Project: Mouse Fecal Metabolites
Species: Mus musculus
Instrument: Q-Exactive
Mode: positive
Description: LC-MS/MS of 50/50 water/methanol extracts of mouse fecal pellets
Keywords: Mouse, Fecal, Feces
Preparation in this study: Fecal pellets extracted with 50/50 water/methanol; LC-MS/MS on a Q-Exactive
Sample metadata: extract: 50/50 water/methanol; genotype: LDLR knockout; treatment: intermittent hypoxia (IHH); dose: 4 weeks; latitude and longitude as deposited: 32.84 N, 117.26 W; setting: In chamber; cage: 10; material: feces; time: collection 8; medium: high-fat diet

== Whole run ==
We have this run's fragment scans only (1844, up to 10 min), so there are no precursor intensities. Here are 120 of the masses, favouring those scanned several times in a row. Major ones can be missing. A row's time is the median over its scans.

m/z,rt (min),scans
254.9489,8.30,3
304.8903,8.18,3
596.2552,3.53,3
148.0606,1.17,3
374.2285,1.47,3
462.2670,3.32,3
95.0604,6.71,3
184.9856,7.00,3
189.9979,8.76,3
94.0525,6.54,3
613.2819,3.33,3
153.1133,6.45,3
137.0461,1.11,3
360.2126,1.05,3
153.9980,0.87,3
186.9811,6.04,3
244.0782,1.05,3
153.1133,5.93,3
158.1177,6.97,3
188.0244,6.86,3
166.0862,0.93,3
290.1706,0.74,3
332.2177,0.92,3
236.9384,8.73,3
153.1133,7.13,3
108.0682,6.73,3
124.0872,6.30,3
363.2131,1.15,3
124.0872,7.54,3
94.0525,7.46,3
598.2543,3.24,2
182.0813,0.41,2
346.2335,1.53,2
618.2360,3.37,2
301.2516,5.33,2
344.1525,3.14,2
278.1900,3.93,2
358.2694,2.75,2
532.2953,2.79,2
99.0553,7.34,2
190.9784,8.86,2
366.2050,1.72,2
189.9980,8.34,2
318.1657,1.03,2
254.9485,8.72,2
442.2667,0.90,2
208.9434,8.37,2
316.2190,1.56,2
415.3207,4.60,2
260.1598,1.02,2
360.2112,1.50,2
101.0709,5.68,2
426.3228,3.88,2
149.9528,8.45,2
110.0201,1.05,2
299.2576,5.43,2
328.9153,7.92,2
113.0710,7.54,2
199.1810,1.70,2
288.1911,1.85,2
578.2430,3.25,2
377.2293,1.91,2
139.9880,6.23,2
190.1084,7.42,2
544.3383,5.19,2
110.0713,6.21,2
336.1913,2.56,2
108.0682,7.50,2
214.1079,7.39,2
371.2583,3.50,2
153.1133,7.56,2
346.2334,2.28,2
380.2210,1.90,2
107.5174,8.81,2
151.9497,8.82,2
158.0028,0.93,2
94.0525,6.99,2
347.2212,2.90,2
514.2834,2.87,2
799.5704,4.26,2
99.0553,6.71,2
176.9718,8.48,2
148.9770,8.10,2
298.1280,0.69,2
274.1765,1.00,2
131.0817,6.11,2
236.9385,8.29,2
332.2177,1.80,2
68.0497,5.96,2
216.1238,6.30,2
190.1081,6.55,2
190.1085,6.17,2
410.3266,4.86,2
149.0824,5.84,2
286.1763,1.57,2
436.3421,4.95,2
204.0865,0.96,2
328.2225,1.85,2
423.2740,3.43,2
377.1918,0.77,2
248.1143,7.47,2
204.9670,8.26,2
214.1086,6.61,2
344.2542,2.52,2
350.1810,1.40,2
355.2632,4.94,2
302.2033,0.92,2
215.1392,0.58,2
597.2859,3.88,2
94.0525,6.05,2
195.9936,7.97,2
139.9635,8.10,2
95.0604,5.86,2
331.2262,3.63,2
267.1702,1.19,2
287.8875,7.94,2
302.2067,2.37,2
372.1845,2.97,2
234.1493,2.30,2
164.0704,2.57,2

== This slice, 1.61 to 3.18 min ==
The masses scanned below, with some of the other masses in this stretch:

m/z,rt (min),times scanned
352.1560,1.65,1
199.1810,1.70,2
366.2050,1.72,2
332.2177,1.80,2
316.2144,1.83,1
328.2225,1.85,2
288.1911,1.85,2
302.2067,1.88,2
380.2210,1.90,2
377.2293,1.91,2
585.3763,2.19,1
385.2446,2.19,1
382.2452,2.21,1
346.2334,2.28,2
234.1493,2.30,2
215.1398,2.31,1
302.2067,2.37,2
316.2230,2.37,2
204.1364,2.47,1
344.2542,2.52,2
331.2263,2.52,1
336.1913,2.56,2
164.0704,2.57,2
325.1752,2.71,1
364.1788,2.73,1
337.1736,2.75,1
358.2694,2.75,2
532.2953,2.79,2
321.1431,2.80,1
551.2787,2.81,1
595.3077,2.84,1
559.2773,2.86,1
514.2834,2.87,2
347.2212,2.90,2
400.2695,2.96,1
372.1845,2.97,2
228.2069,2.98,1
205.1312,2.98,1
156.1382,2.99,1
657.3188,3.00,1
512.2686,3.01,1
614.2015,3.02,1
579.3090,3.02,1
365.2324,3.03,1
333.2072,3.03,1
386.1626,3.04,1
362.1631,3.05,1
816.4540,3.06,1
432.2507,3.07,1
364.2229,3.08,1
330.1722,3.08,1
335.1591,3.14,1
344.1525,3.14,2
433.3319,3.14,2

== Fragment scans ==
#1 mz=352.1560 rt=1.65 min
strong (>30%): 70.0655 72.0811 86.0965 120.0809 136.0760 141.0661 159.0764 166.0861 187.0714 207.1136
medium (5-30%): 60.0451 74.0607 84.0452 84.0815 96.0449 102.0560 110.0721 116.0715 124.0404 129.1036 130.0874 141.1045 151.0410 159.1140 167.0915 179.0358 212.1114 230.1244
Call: Fragments with one fitting formula: 159.0764 C6H11N2O3+, 130.0874 C6H12NO2+, 124.0404 C6H6NO2+, 120.0809 C8H10N+, 116.0715 C5H10NO2+, 102.0560 C4H8NO2+, 96.0449 C5H6NO+, 86.0965 C5H12N+, 84.0815 C5H10N+, 84.0452 C4H6NO+, 74.0607 C3H8NO+, 72.0811 C4H10N+, 70.0655 C4H8N+, 60.0451 C2H6NO+.

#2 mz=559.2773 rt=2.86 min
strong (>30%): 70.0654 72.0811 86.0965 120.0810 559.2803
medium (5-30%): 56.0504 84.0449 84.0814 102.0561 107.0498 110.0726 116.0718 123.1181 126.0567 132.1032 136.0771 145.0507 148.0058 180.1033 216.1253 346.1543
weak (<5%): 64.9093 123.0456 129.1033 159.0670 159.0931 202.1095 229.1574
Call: Fragments with one fitting formula: 120.0810 C8H10N+, 107.0498 C7H7O+, 86.0965 C5H12N+, 84.0814 C5H10N+, 84.0449 C4H6NO+, 72.0811 C4H10N+, 70.0654 C4H8N+, 56.0504 C3H6N+.

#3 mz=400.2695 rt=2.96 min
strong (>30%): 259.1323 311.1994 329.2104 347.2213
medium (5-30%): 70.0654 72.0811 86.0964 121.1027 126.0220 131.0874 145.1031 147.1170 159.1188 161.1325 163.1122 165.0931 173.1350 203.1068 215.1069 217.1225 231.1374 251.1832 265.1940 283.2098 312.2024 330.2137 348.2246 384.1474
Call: C21H38NO6+; most likely C21H34O6 as [M+NH4]+. No structure assigned. (p = 0.80). Likely class: Steroids and steroid derivatives. A better scan would help confirm this.
Fragment ions:
m/z 347.2213 C21H31O4+ (2 H2O + NH3 lost)
m/z 329.2104 C21H29O3+
m/z 311.1994 C21H27O2+
m/z 265.1940 C20H25+
m/z 217.1225 C14H17O2+
m/z 215.1069 C14H15O2+
m/z 203.1068 C13H15O2+
m/z 163.1122 C11H15O+
m/z 161.1325 C12H17+
m/z 147.1170 C11H15+

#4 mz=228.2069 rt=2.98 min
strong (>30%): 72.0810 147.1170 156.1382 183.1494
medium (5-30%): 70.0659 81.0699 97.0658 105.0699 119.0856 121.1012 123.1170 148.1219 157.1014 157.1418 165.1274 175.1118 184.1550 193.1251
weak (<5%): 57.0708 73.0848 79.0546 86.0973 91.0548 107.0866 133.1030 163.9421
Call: Best ion formula, uncertain: C12H26N3O+. The call may need more than this one scan. (p = 0.79).
Fragment ions:
m/z 183.1494 C10H19N2O+ (C2H7N lost)
m/z 156.1382 C9H18NO+ (C3H8N2 lost)
m/z 123.1170 C9H15+
m/z 121.1012 C9H13+
m/z 119.0856 C9H11+
m/z 107.0866 C8H11+
m/z 105.0699 C8H9+
m/z 97.0658 C6H9O+
m/z 91.0548 C7H7+
m/z 86.0973 C5H12N+
m/z 81.0699 C6H9+
m/z 72.0810 C4H10N+
m/z 70.0659 C4H8N+
m/z 57.0708 C4H9+

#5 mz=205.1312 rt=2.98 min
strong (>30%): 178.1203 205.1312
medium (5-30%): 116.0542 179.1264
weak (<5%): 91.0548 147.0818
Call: Best ion formula, uncertain: C10H18N2NaO+. (p = 0.85).
Fragment ions:
m/z 205.1312 precursor
m/z 178.1203 C9H17NNaO+ (HCN lost)

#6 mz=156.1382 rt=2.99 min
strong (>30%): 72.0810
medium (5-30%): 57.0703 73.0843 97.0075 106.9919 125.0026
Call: C9H18NO+; most likely C9H17NO as [M+H]+. No structure assigned. (p = 0.81).
Fragment ions:
m/z 72.0810 C4H10N+ (C5H8O lost)
m/z 57.0703 C4H9+ (C5H9NO lost)

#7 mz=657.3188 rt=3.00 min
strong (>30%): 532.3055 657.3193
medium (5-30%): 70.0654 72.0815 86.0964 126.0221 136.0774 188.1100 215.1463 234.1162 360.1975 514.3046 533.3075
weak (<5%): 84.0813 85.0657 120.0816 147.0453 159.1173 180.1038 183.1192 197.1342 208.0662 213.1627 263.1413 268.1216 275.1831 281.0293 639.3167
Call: Fragments with one fitting formula: 120.0816 C8H10N+, 86.0964 C5H12N+, 72.0815 C4H10N+, 70.0654 C4H8N+.

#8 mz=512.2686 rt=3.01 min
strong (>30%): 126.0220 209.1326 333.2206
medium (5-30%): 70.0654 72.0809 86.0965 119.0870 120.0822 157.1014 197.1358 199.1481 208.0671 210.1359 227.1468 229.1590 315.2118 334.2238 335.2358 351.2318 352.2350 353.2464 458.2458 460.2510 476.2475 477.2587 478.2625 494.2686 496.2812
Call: Best ion formula, uncertain: C26H42NO7S+. (p = 0.78). Likely class: Steroids and steroid derivatives.
Fragment ions:
m/z 476.2475 C26H38NO5S+ (2 H2O lost)
m/z 353.2464 C24H33O2+
m/z 351.2318 C24H31O2+
m/z 335.2358 C24H31O+
m/z 333.2206 C24H29O+
m/z 315.2118 C24H27+
m/z 229.1590 C16H21O+
m/z 227.1468 C13H23OS+
m/z 209.1326 C16H17+
m/z 199.1481 C15H19+
m/z 197.1358 C12H21S+
m/z 157.1014 C12H13+
m/z 126.0220 C2H8NO3S+
m/z 86.0965 C5H12N+
m/z 72.0809 C4H10N+
m/z 70.0654 C4H8N+

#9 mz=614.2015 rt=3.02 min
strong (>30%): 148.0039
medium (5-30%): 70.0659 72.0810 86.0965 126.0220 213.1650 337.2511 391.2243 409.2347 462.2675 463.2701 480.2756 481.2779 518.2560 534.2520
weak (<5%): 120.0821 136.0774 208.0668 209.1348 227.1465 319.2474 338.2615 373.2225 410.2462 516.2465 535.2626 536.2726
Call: C26H41NNaO10S2+; most likely C26H41NO10S2 as [M+Na]+. No structure assigned. This ion alone may not settle the call. (p = 0.74).
Fragment ions:
m/z 534.2520 C26H41NNaO7S+ (SO3 lost)
m/z 518.2560 C26H41NNaO6S+ (O4S lost)
m/z 463.2701 C24H40NaO7+
m/z 409.2347 C24H34NaO4+
m/z 213.1650 C16H21+
m/z 126.0220 C2H8NO3S+
m/z 86.0965 C5H12N+
m/z 72.0810 C4H10N+
m/z 70.0659 C4H8N+

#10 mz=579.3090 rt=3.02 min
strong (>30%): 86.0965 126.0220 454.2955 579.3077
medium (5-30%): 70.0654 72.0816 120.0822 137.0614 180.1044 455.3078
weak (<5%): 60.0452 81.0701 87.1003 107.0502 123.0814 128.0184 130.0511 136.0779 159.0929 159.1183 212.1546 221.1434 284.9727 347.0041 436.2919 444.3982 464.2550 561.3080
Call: Fragments with one fitting formula: 123.0814 C8H11O+, 107.0502 C7H7O+, 86.0965 C5H12N+, 81.0701 C6H9+, 72.0816 C4H10N+, 70.0654 C4H8N+, 60.0452 C2H6NO+.

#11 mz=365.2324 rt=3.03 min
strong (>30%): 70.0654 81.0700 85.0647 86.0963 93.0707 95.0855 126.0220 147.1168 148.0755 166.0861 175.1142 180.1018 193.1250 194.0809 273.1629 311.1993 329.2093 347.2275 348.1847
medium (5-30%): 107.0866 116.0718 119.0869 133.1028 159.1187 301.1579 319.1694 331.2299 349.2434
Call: Precursor loses 3 H2O to 311.1993. Fragments with one fitting formula: 147.1168 C11H15+, 107.0866 C8H11+, 95.0855 C7H11+, 93.0707 C7H9+, 86.0963 C5H12N+, 81.0700 C6H9+, 70.0654 C4H8N+.

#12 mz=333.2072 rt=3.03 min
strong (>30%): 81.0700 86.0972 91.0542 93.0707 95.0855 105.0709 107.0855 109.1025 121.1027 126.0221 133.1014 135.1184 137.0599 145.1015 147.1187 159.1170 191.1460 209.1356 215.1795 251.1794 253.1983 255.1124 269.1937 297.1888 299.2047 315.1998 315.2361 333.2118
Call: Fragments with one fitting formula: 159.1170 C12H15+, 145.1015 C11H13+, 133.1014 C10H13+, 107.0855 C8H11+, 105.0709 C8H9+, 95.0855 C7H11+, 93.0707 C7H9+, 91.0542 C7H7+, 86.0972 C5H12N+, 81.0700 C6H9+.

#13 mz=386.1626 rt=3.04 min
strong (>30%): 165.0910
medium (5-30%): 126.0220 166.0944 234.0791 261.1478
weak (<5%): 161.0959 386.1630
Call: [M+H]+ of C18H27NO6S; best candidate, uncertain: alpha-CEHC taurine, Cc1c(C)c2c(c(C)c1O)CCC(C)(CCC(=O)NCCS(=O)(=O)O)O2. (p = 0.68). Likely class: Benzopyrans.
Possible structures for C18H27NO6S [M+H]+ (probability):
alpha-CEHC taurine, Cc1c(C)c2c(c(C)c1O)CCC(C)(CCC(=O)NCCS(=O)(=O)O)O2 (0.68)
other (0.32)
Fragment ions:
m/z 386.1630 precursor
m/z 261.1478 C16H21O3+
m/z 234.0791 C9H16NO4S+
m/z 165.0910 C10H13O2+
m/z 126.0220 C2H8NO3S+

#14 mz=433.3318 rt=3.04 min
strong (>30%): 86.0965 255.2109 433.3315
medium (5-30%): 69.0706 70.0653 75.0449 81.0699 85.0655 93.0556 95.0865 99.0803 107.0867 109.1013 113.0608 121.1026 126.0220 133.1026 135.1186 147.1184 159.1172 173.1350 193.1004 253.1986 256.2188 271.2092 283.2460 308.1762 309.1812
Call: Fragments with one fitting formula: 159.1172 C12H15+, 113.0608 C6H9O2+, 109.1013 C8H13+, 95.0865 C7H11+, 93.0556 C3H9O3+, 86.0965 C5H12N+, 85.0655 C5H9O+, 81.0699 C6H9+, 75.0449 C3H7O2+, 70.0653 C4H8N+, 69.0706 C5H9+.

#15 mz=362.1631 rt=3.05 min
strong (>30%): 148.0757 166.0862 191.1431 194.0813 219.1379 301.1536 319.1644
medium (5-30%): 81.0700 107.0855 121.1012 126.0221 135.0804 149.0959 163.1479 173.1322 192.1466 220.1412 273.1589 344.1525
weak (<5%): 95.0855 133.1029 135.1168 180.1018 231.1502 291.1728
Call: Best ion formula, uncertain: C16H28NO6S+. This ion alone may not settle the call. (p = 0.50).
Fragment ions:
m/z 344.1525 C16H26NO5S+ (H2O lost)
m/z 301.1536 C14H23NO6+•
m/z 219.1379 C14H19O2+
m/z 194.0813 C10H12NO3+
m/z 191.1431 C13H19O+
m/z 173.1322 C13H17+
m/z 166.0862 C9H12NO2+
m/z 163.1479 C12H19+
m/z 149.0959 C10H13O+
m/z 148.0757 C9H10NO+
m/z 135.1168 C10H15+
m/z 135.0804 C9H11O+
m/z 126.0221 C2H8NO3S+
m/z 121.1012 C9H13+
m/z 107.0855 C8H11+
m/z 95.0855 C7H11+
m/z 81.0700 C6H9+

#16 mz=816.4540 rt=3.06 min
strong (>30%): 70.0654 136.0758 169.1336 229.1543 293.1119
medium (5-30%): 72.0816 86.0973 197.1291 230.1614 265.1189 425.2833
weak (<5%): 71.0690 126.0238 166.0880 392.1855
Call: Ion formula C40H62N7O11+; adduct and structure open. (p = 0.91). Likely class: Carboxylic acids and derivatives.
Fragment ions:
m/z 230.1614 C9H20N5O2+
m/z 229.1543 C11H21N2O3+
m/z 197.1291 C10H17N2O2+
m/z 169.1336 C9H17N2O+
m/z 136.0758 C8H10NO+
m/z 86.0973 C5H12N+
m/z 72.0816 C4H10N+
m/z 70.0654 C4H8N+

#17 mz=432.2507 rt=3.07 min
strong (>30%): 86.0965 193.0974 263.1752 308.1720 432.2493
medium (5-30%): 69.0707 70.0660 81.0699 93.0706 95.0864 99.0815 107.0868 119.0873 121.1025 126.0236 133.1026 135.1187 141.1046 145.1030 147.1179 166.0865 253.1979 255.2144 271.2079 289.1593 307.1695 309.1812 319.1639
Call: Best ion formula, uncertain: C23H34N3O5+. This ion alone may not settle the call. (p = 0.86).
Fragment ions:
m/z 432.2493 precursor
m/z 319.1639 C17H23N2O4+
m/z 309.1812 C16H25N2O4+
m/z 308.1720 C16H24N2O4+•
m/z 307.1695 C21H23O2+
m/z 289.1593 C21H21O+
m/z 263.1752 C15H23N2O2+
m/z 193.0974 C10H13N2O2+
m/z 166.0865 C9H12NO2+
m/z 147.1179 C11H15+
m/z 99.0815 C6H11O+
m/z 95.0864 C7H11+
m/z 93.0706 C7H9+
m/z 86.0965 C5H12N+
m/z 81.0699 C6H9+
m/z 70.0660 C4H8N+
m/z 69.0707 C5H9+

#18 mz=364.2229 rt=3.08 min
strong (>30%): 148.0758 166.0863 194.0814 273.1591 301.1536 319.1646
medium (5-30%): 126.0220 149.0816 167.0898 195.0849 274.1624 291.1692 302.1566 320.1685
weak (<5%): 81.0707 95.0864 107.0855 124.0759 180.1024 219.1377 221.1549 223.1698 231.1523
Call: Best ion formula, uncertain: C19H30N3O4+. A better scan would help confirm this. (p = 0.82).
Fragment ions:
m/z 319.1646 C17H23N2O4+ (C2H7N lost)
m/z 301.1536 C17H21N2O3+
m/z 291.1692 C16H23N2O3+ (C3H7NO lost)
m/z 273.1591 C16H21N2O2+ (C3H9NO2 lost)
m/z 194.0814 C10H12NO3+
m/z 166.0863 C9H12NO2+
m/z 148.0758 C9H10NO+
m/z 124.0759 C7H10NO+

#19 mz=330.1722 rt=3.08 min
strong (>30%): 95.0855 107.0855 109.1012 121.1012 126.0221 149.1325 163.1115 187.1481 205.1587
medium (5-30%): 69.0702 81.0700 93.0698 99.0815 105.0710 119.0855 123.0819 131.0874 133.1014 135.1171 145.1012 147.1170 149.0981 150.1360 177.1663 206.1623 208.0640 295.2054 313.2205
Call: Best ion formula, uncertain: C16H28NO4S+. A better scan would help confirm this. (p = 0.77).
Fragment ions:
m/z 208.0640 C7H14NO4S+
m/z 205.1587 C14H21O+
m/z 187.1481 C14H19+
m/z 163.1115 C11H15O+
m/z 149.1325 C11H17+
m/z 147.1170 C11H15+
m/z 145.1012 C11H13+
m/z 135.1171 C10H15+
m/z 133.1014 C10H13+
m/z 126.0221 C2H8NO3S+
m/z 121.1012 C9H13+
m/z 119.0855 C9H11+
m/z 109.1012 C8H13+
m/z 107.0855 C8H11+
m/z 105.0710 C8H9+
m/z 99.0815 C6H11O+
m/z 95.0855 C7H11+
m/z 93.0698 C7H9+
m/z 81.0700 C6H9+
m/z 69.0702 C5H9+

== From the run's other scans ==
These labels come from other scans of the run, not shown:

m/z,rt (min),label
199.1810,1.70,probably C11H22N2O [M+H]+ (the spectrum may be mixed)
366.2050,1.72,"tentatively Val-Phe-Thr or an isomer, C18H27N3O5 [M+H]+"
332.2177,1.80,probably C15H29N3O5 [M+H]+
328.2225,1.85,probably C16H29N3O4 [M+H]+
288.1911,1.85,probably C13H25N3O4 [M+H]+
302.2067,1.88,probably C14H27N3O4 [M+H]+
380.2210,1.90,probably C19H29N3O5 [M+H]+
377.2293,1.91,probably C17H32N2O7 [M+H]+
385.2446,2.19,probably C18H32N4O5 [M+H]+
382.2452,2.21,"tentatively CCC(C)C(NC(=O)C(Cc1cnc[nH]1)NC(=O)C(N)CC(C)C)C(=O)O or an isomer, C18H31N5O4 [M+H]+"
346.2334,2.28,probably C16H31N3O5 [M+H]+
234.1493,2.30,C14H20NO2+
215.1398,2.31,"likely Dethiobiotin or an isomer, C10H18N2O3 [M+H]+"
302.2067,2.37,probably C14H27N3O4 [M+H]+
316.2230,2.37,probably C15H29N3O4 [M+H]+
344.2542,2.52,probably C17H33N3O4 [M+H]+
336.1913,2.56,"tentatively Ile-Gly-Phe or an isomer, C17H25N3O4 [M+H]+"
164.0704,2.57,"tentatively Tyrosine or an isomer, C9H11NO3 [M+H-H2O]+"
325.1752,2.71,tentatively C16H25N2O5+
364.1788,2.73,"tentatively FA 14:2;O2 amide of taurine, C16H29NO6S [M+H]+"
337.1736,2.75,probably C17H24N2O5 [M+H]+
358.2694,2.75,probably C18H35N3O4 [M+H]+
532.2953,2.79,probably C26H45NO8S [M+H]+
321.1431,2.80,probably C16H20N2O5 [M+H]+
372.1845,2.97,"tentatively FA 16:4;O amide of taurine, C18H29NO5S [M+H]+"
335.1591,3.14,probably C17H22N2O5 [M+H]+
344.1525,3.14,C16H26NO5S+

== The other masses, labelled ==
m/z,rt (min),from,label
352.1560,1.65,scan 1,unknown
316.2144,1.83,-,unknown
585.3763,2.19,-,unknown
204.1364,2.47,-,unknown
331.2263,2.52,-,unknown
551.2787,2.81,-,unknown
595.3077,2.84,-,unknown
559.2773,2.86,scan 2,unknown
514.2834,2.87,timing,probably [M+H-H2O]+ of the molecule that gives 532.2953 (C26H45NO8S)
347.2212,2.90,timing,probably [M+H-2H2O]+ of the molecule that gives 400.2695 (C21H34O6)
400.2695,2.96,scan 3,probably C21H34O6 [M+NH4]+
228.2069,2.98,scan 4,tentatively C12H26N3O+
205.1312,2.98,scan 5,tentatively C10H18N2NaO+
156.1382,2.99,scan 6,probably C9H17NO [M+H]+
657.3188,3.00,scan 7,unknown
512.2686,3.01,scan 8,tentatively C26H42NO7S+
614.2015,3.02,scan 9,probably C26H41NO10S2 [M+Na]+
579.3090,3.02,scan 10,unknown
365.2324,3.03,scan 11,unknown
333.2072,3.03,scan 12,unknown
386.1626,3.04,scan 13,"tentatively alpha-CEHC taurine, C18H27NO6S [M+H]+"
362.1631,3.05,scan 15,tentatively C16H28NO6S+
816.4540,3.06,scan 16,C40H62N7O11+
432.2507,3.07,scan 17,tentatively C23H34N3O5+
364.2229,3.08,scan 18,tentatively C19H30N3O4+
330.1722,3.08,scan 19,tentatively C16H28NO4S+
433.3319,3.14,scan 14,unknown

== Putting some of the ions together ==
- At 2.79 min, 2 masses probably come from one molecule, C26H45NO8S: 532.2953 [M+H]+ and 514.2834 [M+H-H2O]+.
- At 2.96 min, 2 masses probably come from one molecule, C21H34O6: 400.2695 [M+NH4]+ and 347.2212 [M+H-2H2O]+.